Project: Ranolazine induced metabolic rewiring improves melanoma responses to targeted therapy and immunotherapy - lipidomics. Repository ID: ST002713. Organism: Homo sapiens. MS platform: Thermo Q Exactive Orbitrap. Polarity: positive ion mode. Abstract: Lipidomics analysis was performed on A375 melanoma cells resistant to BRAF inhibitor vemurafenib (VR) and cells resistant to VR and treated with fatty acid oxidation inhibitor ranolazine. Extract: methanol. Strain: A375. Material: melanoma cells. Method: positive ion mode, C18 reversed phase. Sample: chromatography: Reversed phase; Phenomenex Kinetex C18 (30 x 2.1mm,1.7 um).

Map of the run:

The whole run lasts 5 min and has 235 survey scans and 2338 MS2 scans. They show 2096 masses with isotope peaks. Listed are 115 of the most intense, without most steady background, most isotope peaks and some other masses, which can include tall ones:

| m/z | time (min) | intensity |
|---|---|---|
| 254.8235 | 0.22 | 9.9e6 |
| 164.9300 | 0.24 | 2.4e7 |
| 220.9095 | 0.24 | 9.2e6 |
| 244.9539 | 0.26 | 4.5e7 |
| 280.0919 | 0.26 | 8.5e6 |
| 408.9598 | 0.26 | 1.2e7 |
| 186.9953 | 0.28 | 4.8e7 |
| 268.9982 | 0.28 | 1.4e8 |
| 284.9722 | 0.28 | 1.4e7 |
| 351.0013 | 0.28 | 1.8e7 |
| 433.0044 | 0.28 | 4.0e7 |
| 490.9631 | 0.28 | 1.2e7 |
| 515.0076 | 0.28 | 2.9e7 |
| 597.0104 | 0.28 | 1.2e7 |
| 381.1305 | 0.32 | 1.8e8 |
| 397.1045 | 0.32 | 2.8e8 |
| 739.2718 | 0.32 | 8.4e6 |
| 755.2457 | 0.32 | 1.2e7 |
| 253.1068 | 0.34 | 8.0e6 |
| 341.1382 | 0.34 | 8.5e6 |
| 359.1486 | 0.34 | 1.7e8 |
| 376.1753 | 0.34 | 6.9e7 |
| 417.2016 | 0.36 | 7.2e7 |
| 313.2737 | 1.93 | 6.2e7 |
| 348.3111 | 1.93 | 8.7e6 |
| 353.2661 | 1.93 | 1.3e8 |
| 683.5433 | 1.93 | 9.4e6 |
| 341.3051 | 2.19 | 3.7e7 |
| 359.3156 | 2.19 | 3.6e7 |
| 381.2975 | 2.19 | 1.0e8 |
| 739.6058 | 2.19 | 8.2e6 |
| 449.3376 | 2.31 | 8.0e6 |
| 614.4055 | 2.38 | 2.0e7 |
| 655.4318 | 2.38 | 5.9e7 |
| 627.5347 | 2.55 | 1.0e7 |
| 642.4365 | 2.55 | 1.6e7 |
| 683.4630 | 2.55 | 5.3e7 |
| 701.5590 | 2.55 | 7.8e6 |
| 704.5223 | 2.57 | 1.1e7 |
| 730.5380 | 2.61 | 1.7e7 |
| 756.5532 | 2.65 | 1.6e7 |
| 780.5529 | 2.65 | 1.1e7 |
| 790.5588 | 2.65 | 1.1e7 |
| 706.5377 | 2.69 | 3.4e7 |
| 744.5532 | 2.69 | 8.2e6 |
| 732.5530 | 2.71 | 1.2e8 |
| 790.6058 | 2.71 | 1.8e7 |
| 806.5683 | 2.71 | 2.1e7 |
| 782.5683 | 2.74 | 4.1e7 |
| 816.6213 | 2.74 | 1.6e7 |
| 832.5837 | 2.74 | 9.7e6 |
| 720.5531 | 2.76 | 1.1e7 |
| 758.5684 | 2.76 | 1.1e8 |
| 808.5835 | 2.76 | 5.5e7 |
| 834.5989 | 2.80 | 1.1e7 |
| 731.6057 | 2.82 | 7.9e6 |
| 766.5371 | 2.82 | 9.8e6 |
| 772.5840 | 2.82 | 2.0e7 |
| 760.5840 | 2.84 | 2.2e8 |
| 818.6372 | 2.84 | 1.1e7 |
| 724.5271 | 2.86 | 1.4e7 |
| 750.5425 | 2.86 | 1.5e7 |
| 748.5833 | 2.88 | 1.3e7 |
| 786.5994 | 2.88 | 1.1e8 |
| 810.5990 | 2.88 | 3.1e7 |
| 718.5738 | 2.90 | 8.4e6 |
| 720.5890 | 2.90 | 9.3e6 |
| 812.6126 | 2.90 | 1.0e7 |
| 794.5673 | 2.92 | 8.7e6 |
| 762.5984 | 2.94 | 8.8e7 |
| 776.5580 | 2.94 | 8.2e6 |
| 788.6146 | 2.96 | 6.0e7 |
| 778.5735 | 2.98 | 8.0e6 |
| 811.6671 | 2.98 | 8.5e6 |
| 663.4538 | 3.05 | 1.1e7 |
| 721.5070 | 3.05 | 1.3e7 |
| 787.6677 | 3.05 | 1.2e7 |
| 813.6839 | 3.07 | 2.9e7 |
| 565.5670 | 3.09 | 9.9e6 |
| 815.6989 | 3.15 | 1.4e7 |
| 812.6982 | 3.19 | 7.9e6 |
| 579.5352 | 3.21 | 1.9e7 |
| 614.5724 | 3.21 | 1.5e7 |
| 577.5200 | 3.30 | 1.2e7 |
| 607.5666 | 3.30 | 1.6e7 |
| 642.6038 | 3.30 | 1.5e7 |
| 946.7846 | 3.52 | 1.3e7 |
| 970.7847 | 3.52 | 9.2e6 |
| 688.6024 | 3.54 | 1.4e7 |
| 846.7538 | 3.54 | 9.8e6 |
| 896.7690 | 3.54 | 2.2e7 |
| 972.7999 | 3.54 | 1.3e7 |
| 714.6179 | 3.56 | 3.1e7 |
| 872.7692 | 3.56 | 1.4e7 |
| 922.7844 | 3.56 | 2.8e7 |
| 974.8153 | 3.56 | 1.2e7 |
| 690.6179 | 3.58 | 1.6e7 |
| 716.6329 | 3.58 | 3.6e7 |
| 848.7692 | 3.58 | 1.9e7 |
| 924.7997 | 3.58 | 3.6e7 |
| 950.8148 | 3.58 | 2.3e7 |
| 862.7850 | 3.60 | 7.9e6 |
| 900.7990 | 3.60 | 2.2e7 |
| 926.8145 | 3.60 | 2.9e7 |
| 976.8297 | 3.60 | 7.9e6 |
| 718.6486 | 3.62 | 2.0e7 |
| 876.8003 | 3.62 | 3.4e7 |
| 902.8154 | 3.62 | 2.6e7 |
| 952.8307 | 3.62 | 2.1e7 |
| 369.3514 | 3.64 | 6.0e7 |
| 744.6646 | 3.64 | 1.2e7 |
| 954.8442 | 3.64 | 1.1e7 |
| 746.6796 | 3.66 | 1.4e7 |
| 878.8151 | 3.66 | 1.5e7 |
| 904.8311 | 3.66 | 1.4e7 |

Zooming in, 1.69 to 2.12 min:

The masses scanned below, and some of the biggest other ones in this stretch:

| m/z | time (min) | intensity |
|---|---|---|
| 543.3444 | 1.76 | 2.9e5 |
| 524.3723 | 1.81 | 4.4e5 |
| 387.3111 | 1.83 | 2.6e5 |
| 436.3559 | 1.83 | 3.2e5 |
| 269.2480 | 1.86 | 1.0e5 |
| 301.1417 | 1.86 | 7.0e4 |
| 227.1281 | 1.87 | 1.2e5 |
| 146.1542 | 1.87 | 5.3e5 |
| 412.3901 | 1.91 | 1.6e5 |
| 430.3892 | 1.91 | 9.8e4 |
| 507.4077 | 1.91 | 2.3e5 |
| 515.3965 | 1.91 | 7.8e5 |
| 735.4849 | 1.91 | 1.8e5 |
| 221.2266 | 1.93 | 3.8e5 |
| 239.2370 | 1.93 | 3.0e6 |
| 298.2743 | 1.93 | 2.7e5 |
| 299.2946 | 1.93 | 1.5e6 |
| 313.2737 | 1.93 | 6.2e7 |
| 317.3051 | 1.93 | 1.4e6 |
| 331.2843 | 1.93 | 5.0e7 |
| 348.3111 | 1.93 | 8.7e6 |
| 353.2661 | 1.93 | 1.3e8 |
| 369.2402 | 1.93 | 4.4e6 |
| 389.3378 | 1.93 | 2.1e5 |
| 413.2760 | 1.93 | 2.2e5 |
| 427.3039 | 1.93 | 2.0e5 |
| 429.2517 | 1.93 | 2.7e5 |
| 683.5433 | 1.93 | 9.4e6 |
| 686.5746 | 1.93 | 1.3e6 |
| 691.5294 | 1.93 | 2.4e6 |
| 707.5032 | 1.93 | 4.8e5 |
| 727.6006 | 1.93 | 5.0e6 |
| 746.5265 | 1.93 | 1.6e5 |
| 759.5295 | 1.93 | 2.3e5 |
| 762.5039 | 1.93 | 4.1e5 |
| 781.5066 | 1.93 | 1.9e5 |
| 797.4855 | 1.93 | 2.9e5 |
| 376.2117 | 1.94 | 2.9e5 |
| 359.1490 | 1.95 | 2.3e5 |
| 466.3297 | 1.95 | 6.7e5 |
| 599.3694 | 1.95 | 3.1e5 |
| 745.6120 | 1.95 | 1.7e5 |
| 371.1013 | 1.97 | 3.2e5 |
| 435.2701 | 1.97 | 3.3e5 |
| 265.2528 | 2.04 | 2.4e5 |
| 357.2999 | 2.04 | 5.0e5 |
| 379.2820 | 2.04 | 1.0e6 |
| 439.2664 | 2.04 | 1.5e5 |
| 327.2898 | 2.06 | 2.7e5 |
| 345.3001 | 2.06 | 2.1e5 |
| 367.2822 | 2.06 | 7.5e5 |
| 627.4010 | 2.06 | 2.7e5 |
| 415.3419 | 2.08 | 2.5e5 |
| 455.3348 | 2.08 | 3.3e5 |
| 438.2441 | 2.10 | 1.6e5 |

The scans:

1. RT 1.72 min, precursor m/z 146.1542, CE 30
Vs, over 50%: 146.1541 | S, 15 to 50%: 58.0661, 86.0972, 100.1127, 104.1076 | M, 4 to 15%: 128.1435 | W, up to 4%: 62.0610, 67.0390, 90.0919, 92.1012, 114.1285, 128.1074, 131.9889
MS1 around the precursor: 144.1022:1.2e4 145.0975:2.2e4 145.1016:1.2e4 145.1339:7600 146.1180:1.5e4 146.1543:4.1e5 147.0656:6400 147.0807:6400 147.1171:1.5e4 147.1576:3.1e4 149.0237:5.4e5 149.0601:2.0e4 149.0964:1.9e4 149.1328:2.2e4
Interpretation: Likely formula C8H19NO ([M+H]+, ion C8H20NO+). Class: Organonitrogen compounds.
Candidates for C8H19NO [M+H]+, with the chance of each:
N-ethyl-N-propylpropan-1-amine oxide, CCC[N+]([O-])(CC)CCC, p=0.31
CCCC[N+](C)([O-])CCC (in silico), p=0.06
not listed, p=0.63
Peaks:
58.0661 C3H8N+ (C5H12O lost)
62.0610 C2H8NO+ (C6H12 lost)
86.0972 C5H12N+ (C3H8O lost)
100.1127 C6H14N+ (C2H6O lost)
104.1076 C5H14NO+ (C3H6 lost)
114.1285 C7H16N+ (CH4O lost)
128.1435 C8H18N+ (H2O lost)
146.1541 precursor

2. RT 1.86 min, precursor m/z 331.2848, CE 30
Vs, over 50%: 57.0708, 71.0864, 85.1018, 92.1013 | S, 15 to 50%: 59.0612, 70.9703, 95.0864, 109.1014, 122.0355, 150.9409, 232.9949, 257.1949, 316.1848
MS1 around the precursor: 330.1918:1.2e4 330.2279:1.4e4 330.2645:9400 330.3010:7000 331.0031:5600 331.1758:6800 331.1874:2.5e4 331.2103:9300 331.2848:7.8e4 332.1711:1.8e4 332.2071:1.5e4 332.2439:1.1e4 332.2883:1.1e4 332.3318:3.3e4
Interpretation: A weak lead: MG 16:0, C19H38O4, [M+H]+. This ion alone may not settle the call.
Peaks:
57.0708 C4H9+
71.0864 C5H11+
85.1018 C6H13+
95.0864 C7H11+
109.1014 C8H13+

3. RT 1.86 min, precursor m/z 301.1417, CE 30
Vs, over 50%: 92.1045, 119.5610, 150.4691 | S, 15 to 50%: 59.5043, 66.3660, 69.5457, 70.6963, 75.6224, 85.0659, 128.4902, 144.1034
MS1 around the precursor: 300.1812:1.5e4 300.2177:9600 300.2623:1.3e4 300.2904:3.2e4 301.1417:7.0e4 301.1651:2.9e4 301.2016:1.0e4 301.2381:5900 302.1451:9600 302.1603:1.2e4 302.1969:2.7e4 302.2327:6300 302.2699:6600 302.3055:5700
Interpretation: Ion formula C16H22NaO4+; adduct and structure open. This ion alone may not settle the call. Much of the strong signal is not assigned to this ion.

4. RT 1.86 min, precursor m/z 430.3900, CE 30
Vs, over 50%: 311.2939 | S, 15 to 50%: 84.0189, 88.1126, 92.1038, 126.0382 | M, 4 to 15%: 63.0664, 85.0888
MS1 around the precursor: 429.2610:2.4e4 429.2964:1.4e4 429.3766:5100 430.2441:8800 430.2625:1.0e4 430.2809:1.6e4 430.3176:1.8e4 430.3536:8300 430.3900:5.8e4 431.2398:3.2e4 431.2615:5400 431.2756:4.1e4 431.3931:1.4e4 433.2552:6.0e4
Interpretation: Tentative composition C25H52NO4+. A better scan would help confirm this. The spectrum may be mixed.

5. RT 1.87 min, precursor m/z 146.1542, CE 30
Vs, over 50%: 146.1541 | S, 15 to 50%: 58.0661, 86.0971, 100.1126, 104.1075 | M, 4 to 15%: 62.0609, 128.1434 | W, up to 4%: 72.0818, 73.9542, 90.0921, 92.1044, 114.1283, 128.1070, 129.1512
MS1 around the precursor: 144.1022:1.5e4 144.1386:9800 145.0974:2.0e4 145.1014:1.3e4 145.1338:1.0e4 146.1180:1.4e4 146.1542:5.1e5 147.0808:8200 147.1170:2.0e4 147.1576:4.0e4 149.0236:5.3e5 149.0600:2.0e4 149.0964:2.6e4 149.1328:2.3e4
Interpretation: Likely formula C8H19NO ([M+H]+, ion C8H20NO+). Class: Organonitrogen compounds.
Candidates for C8H19NO [M+H]+, with the chance of each:
N-ethyl-N-propylpropan-1-amine oxide, CCC[N+]([O-])(CC)CCC, p=0.31
CCCC[N+](C)([O-])CCC (in silico), p=0.06
not listed, p=0.63
Peaks:
58.0661 C3H8N+ (C5H12O lost)
62.0609 C2H8NO+ (C6H12 lost)
86.0971 C5H12N+ (C3H8O lost)
90.0921 C4H12NO+ (C4H8 lost)
100.1126 C6H14N+ (C2H6O lost)
104.1075 C5H14NO+ (C3H6 lost)
128.1434 C8H18N+ (H2O lost)
146.1541 precursor

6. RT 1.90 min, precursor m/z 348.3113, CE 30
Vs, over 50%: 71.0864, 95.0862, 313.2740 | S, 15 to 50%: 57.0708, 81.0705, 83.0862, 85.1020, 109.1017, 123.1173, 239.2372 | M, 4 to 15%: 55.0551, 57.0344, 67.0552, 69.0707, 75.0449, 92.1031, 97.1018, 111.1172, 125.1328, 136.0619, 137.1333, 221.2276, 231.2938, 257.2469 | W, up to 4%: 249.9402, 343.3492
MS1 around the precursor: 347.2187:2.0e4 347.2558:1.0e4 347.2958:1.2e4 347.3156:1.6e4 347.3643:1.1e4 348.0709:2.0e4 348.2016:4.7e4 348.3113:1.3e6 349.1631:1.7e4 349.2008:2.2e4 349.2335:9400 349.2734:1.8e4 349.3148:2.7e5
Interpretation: Ion formula C19H42NO4+; adduct and structure open. Class: Glycerolipids.
Peaks:
55.0551 C4H7+
57.0344 C3H5O+
57.0708 C4H9+
67.0552 C5H7+
69.0707 C5H9+
71.0864 C5H11+
75.0449 C3H7O2+
81.0705 C6H9+
83.0862 C6H11+
85.1020 C6H13+
95.0862 C7H11+
97.1018 C7H13+
109.1017 C8H13+
111.1172 C8H15+
123.1173 C9H15+
125.1328 C9H17+
137.1333 C10H17+
221.2276 C16H29+

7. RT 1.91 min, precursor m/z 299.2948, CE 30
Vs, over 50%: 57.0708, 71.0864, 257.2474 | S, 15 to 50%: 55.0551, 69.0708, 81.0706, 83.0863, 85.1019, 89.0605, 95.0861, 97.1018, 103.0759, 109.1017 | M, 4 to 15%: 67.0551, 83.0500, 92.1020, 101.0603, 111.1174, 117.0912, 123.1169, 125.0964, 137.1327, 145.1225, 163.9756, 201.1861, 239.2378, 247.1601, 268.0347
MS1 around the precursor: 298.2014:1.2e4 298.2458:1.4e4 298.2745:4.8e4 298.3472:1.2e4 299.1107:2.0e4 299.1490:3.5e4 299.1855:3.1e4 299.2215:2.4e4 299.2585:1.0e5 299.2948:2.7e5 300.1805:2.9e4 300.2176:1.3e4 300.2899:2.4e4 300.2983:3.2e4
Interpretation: Likely formula C19H38O2 ([M+H]+, ion C19H39O2+). Class: Fatty Acyls.
Peaks:
55.0551 C4H7+
57.0708 C4H9+
67.0551 C5H7+
69.0708 C5H9+
71.0864 C5H11+
81.0706 C6H9+
83.0500 C5H7O+
83.0863 C6H11+
85.1019 C6H13+
95.0861 C7H11+
97.1018 C7H13+
101.0603 C5H9O2+
103.0759 C5H11O2+
109.1017 C8H13+
111.1174 C8H15+
117.0912 C6H13O2+
123.1169 C9H15+
125.0964 C8H13O+
137.1327 C10H17+
145.1225 C8H17O2+
201.1861 C12H25O2+ (C7H14 lost)
239.2378 C16H31O+ (C3H8O lost)

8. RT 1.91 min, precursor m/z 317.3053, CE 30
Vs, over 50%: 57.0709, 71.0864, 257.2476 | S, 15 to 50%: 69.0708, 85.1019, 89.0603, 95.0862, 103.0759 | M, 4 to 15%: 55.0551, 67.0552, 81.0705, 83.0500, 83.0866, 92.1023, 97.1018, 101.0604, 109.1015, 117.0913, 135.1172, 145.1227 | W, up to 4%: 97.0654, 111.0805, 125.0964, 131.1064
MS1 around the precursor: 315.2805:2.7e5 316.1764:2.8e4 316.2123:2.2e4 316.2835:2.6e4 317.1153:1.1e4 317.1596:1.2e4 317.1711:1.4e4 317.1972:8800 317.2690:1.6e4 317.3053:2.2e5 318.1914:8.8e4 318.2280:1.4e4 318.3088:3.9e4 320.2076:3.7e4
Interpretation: Tentative composition C19H41O3+.
Peaks:
55.0551 C4H7+
57.0709 C4H9+
67.0552 C5H7+
69.0708 C5H9+
71.0864 C5H11+
81.0705 C6H9+
83.0500 C5H7O+
83.0866 C6H11+
85.1019 C6H13+
95.0862 C7H11+
97.1018 C7H13+
101.0604 C5H9O2+
103.0759 C5H11O2+
109.1015 C8H13+
117.0913 C6H13O2+
135.1172 C10H15+
145.1227 C8H17O2+

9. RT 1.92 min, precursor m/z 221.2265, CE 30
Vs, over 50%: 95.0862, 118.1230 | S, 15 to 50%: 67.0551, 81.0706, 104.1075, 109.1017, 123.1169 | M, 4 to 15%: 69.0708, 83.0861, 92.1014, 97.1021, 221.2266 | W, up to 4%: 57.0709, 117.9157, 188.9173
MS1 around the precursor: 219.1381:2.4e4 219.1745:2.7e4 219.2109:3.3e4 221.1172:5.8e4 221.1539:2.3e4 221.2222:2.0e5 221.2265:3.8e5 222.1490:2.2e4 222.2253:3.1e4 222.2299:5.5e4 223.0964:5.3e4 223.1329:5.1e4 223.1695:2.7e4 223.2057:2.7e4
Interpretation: Ion formula C16H29+; adduct and structure open.
Peaks:
67.0551 C5H7+
69.0708 C5H9+
81.0706 C6H9+
83.0861 C6H11+
95.0862 C7H11+
97.1021 C7H13+
109.1017 C8H13+
123.1169 C9H15+ (C7H14 lost)
221.2266 precursor

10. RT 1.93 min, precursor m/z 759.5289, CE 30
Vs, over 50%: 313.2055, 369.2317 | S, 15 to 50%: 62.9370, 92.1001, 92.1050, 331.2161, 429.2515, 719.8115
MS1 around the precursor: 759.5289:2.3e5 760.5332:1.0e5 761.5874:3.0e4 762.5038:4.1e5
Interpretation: Candidate ion formulas, none certain: C40H76N2O9P+, score 0.21. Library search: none.

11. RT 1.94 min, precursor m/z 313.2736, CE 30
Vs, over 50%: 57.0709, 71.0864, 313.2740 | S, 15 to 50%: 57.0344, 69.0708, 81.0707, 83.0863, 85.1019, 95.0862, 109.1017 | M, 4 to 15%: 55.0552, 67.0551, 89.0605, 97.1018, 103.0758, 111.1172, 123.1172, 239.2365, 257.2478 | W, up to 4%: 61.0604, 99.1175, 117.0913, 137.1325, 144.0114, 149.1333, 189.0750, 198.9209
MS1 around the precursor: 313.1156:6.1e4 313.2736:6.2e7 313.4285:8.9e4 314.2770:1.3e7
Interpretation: Elutes with scan 6, and together they fit one molecule, C19H38O4, as [M+NH4]+ there and [M+H-H2O]+ here. The ion is then C19H37O3+.
Peaks:
55.0552 C4H7+
57.0344 C3H5O+
57.0709 C4H9+
67.0551 C5H7+
69.0708 C5H9+
71.0864 C5H11+
81.0707 C6H9+
83.0863 C6H11+
85.1019 C6H13+
95.0862 C7H11+
97.1018 C7H13+
99.1175 C7H15+
103.0758 C5H11O2+
109.1017 C8H13+
111.1172 C8H15+
123.1172 C9H15+
137.1325 C10H17+
313.2740 precursor

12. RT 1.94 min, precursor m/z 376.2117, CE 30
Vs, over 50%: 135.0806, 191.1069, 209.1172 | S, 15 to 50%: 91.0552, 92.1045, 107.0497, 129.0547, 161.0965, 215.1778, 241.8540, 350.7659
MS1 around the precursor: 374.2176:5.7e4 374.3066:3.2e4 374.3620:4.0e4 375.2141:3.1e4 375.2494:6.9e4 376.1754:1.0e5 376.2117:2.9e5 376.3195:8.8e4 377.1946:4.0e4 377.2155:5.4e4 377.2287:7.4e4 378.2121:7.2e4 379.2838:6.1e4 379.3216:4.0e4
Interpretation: [M+NH4]+ of C21H26O5, probably Bisphenol A (2,3-dihydroxypropyl) glycidyl ether, CC(C)(c1ccc(OCC(O)CO)cc1)c1ccc(OCC2CO2)cc1. Class: Benzene and substituted derivatives.
Candidates for C21H26O5 [M+NH4]+, with the chance of each:
Bisphenol A (2,3-dihydroxypropyl) glycidyl ether, CC(C)(c1ccc(OCC(O)CO)cc1)c1ccc(OCC2CO2)cc1, p=0.84
not listed, p=0.16
Peaks:
91.0552 C7H7+
107.0497 C7H7O+
129.0547 C6H9O3+
135.0806 C9H11O+
161.0965 C11H13O+
191.1069 C12H15O2+ (*C(C)(C)c1ccc(OCC2CO2)cc1)

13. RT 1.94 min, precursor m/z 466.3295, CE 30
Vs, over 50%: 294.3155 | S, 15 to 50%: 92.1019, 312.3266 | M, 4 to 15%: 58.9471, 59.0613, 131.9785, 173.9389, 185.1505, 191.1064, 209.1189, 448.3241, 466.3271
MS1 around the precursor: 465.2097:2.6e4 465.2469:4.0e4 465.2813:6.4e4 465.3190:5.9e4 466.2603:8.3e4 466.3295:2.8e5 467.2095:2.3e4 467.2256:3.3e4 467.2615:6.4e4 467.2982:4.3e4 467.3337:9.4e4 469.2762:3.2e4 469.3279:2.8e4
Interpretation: Tentative composition C23H49NO6P+. A better scan would help confirm this.

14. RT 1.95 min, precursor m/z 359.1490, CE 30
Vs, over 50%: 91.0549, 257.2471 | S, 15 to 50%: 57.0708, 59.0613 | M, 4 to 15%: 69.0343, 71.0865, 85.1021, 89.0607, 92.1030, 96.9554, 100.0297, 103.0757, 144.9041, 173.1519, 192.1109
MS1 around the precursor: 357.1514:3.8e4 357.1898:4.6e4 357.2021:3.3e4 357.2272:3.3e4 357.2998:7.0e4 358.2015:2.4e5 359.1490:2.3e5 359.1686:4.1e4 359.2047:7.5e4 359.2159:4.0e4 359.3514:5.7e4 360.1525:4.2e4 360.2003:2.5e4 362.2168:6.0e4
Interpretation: Fragments with one fitting formula: 91.0549 C7H7+, 89.0607 C4H9O2+, 85.1021 C6H13+, 71.0865 C5H11+, 69.0343 C4H5O+, 59.0613 C2H7N2+, 57.0708 C4H9+. No confident formula. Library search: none.

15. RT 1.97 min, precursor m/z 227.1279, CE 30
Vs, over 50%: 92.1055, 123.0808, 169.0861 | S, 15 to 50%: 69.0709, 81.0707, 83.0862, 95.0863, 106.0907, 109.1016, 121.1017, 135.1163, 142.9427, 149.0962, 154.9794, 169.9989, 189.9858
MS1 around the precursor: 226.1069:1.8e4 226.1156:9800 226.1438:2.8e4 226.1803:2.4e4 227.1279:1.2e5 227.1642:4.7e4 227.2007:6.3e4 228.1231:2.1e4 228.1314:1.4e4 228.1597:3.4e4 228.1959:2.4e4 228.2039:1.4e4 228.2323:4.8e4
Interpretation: Likely formula C12H18O4 ([M+H]+, ion C12H19O4+). The spectrum may be mixed.
Candidates for C12H18O4 [M+H]+, with the chance of each:
bis(prop-2-enyl) hexanedioate, C=CCOC(=O)CCCCC(=O)OCC=C, p=0.40
bis(prop-2-enyl) 2-propylpropanedioate, C=CCOC(=O)C(CCC)C(=O)OCC=C, p=0.07
not listed, p=0.53
Peaks:
69.0709 C5H9+
81.0707 C6H9+
83.0862 C6H11+
95.0863 C7H11+
109.1016 C8H13+
121.1017 C9H13+
123.0808 C8H11O+
149.0962 C10H13O+ (C2H6O3 lost)
169.0861 C9H13O3+ (C3H6O lost)

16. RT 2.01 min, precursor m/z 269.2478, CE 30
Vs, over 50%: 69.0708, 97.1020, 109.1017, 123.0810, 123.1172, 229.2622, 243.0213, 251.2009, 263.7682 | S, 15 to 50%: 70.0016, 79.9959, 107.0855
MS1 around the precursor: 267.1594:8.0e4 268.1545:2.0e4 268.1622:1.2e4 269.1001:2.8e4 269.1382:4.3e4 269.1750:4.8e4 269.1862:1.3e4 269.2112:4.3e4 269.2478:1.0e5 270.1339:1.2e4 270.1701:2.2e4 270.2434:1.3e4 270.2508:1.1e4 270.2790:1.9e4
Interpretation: Tentative composition C17H33O2+. The spectrum may be mixed.
Candidates for C17H32O2 [M+H]+, with the chance of each:
9Z-Pentadecenyl acetate, CCCCCC=CCCCCCCCCOC(C)=O, p=0.16
10Z-Pentadecenyl acetate, CCCCC=CCCCCCCCCCOC(C)=O, p=0.09
not listed, p=0.75
Peaks:
69.0708 C5H9+
97.1020 C7H13+
107.0855 C8H11+
109.1017 C8H13+
123.0810 C8H11O+
123.1172 C9H15+

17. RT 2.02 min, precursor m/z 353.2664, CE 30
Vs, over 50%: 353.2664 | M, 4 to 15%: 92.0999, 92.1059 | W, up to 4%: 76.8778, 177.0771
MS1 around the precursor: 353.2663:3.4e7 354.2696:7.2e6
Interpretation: Comes out with scan 2, and together they fit one molecule, C19H38O4, as [M+H]+ there and [M+Na]+ here. The ion is then C19H38NaO4+.

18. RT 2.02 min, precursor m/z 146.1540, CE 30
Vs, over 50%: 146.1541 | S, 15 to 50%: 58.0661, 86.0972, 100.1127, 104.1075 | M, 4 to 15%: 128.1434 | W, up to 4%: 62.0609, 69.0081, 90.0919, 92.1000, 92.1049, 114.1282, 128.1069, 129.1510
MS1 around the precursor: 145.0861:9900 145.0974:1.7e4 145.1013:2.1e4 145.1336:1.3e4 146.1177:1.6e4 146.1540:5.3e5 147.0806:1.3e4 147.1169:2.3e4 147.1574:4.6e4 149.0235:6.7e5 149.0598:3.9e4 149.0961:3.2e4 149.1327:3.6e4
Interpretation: Likely formula C8H19NO ([M+H]+, ion C8H20NO+). Class: Organonitrogen compounds.
Candidates for C8H19NO [M+H]+, with the chance of each:
N-ethyl-N-propylpropan-1-amine oxide, CCC[N+]([O-])(CC)CCC, p=0.31
CCCC[N+](C)([O-])CCC (in silico), p=0.06
not listed, p=0.63
Peaks:
58.0661 C3H8N+ (C5H12O lost)
62.0609 C2H8NO+ (C6H12 lost)
86.0972 C5H12N+ (C3H8O lost)
100.1127 C6H14N+ (C2H6O lost)
104.1075 C5H14NO+ (C3H6 lost)
128.1434 C8H18N+ (H2O lost)
146.1541 precursor

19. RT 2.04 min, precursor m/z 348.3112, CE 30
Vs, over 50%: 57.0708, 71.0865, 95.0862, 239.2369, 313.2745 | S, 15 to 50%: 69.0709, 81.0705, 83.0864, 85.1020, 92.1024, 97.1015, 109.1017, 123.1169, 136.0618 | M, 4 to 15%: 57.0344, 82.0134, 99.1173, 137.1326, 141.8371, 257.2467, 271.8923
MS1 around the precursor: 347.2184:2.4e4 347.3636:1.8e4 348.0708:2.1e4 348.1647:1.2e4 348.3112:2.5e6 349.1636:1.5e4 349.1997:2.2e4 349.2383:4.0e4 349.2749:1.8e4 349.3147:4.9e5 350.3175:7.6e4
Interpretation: C19H38O4, [M+NH4]+: MG 16:0 or an isomer (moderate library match). (monoacylglycerol).
Peaks:
71.0865 C5H11+
81.0705 C6H9+
83.0864 C6H11+
85.1020 C6H13+
95.0862 C7H11+
97.1015 C7H13+
99.1173 C7H15+
109.1017 C8H13+
123.1169 C9H15+
137.1326 C10H17+
313.2745 C19H37O3+ (H2O + NH3 lost)

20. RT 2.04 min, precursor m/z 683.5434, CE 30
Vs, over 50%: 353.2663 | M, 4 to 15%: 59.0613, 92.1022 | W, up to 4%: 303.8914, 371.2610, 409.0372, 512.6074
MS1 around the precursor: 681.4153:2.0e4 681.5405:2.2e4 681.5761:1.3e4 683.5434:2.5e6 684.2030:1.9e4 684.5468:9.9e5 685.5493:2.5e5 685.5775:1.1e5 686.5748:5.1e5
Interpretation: Comes out with scan 2, and together they fit one molecule, C19H38O4, as [M+H]+ there and [2M+Na]+ here. So this ion is probably C38H76NaO8+.

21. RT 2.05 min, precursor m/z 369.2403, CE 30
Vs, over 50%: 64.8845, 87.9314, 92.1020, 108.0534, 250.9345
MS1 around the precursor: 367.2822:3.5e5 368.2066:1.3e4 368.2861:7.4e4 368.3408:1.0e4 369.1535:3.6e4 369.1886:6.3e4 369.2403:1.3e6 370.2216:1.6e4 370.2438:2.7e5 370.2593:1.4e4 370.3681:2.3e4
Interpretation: Comes out with scan 2, and together they fit one molecule, C19H38O4, as [M+H]+ there and [M+K]+ here. So this ion is probably C19H38KO4+.

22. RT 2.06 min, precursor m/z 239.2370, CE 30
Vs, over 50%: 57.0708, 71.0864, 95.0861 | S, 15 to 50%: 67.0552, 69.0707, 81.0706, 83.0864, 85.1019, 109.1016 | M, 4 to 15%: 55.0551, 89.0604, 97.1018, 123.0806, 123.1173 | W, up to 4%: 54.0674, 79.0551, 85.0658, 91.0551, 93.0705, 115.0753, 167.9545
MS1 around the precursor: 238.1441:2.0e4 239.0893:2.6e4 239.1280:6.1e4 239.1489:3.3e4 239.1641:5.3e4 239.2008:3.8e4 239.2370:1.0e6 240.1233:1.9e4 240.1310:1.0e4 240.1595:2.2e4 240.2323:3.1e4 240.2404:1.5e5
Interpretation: Ion formula C16H31O+; adduct and structure open. Class: Fatty Acyls.
Peaks:
55.0551 C4H7+
57.0708 C4H9+
67.0552 C5H7+
69.0707 C5H9+
71.0864 C5H11+
81.0706 C6H9+
83.0864 C6H11+
85.1019 C6H13+
95.0861 C7H11+
97.1018 C7H13+
109.1016 C8H13+
123.1173 C9H15+

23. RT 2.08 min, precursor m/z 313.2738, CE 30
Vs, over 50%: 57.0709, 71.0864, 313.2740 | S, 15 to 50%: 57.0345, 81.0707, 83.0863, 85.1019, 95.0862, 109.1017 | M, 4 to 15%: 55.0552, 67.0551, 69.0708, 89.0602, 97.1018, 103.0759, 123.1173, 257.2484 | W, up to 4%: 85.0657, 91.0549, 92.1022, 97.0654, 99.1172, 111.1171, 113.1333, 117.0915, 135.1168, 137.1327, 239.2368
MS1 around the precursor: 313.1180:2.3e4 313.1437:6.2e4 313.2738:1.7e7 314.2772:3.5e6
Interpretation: Appears at about the same time as scan 19, and together they fit one molecule, C19H38O4, as [M+NH4]+ there and [M+H-H2O]+ here. That would make the ion C19H37O3+.
Peaks:
55.0552 C4H7+
57.0345 C3H5O+
57.0709 C4H9+
67.0551 C5H7+
69.0708 C5H9+
71.0864 C5H11+
81.0707 C6H9+
83.0863 C6H11+
85.1019 C6H13+
95.0862 C7H11+
97.1018 C7H13+
99.1172 C7H15+
103.0759 C5H11O2+
109.1017 C8H13+
111.1171 C8H15+
123.1173 C9H15+
137.1327 C10H17+
257.2484 C16H33O2+ (C3H4O lost)
313.2740 precursor

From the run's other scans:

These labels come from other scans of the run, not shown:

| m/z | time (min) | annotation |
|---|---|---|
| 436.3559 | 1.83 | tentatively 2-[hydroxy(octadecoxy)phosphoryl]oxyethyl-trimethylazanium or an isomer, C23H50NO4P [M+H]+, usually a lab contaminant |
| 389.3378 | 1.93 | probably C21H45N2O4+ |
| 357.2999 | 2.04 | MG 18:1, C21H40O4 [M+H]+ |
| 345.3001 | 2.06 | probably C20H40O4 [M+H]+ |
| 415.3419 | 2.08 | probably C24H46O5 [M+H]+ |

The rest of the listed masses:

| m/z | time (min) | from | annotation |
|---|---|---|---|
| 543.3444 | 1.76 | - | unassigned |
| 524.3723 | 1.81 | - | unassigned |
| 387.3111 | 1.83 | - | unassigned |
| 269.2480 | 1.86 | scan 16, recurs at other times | tentatively C17H33O2+ (the spectrum may be mixed) (perhaps background, or a peak's tail) |
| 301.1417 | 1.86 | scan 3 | probably C16H22NaO4+ (the spectrum may be mixed) |
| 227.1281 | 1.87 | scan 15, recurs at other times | probably C12H18O4 [M+H]+ (the spectrum may be mixed) (perhaps background, or a peak's tail) |
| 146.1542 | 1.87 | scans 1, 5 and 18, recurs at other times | probably C8H19NO [M+H]+ (perhaps background, or a peak's tail) |
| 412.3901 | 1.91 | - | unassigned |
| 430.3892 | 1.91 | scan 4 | tentatively C25H52NO4+ (the spectrum may be mixed) |
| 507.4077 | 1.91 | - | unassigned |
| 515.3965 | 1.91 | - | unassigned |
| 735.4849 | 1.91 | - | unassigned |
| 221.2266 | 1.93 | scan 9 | C16H29+ |
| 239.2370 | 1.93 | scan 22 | C16H31O+ |
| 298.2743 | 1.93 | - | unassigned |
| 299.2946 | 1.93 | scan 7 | probably C19H38O2 [M+H]+ |
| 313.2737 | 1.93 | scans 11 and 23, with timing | probably [M+H-H2O]+ of the molecule that gives 348.3111 (tentatively MG 16:0 or an isomer) |
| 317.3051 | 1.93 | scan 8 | tentatively C19H41O3+ |
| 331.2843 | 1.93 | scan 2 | tentatively MG 16:0, C19H38O4 [M+H]+ |
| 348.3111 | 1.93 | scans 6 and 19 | tentatively MG 16:0 or an isomer, C19H38O4 [M+NH4]+ |
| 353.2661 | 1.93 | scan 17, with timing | probably [M+Na]+ of the molecule that gives 331.2843 (tentatively MG 16:0) |
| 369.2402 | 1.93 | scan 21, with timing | probably [M+K]+ of the molecule that gives 331.2843 (tentatively MG 16:0) |
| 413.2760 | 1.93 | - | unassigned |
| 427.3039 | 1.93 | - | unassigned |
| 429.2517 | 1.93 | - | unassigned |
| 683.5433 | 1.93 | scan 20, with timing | probably [2M+Na]+ of the molecule that gives 331.2843 (tentatively MG 16:0) |
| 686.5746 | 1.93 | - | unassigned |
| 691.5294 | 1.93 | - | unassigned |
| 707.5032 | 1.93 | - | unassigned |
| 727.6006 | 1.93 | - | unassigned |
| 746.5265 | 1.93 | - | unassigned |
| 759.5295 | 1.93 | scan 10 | unassigned |
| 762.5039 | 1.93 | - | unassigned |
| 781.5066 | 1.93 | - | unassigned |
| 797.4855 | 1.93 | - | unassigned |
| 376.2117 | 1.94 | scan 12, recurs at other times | likely Bisphenol A (2,3-dihydroxypropyl) glycidyl ether, C21H26O5 [M+NH4]+, usually a lab contaminant (perhaps background, or a peak's tail) |
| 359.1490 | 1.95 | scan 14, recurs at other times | unassigned (perhaps background, or a peak's tail) |
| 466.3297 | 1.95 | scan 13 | tentatively C23H49NO6P+ |
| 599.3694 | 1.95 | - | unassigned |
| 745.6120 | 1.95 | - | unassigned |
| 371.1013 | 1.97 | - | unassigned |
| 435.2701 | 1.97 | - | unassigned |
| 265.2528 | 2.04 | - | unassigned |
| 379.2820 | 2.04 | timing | probably [M+Na]+ of the molecule that gives 357.2999 (MG 18:1) |
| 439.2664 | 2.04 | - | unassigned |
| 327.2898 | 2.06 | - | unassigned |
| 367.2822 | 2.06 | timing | probably [M+Na]+ of the molecule that gives 345.3001 (C20H40O4) |
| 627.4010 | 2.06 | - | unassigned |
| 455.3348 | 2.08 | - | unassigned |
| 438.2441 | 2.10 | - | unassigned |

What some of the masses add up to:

- At 1.93 min, 4 masses probably come from one molecule, tentatively MG 16:0 (C19H38O4): 331.2843 [M+H]+, 353.2661 [M+Na]+, 369.2402 [M+K]+ and 683.5433 [2M+Na]+.
- At 1.93 min, 2 masses probably come from one molecule, tentatively MG 16:0 or an isomer (C19H38O4): 348.3111 [M+NH4]+ and 313.2737 [M+H-H2O]+.
- At 2.04 min, 2 masses probably come from one molecule, MG 18:1 (C21H40O4): 357.2999 [M+H]+ and 379.2820 [M+Na]+.
- At 2.06 min, 2 masses probably come from one molecule, C20H40O4: 345.3001 [M+H]+ and 367.2822 [M+Na]+.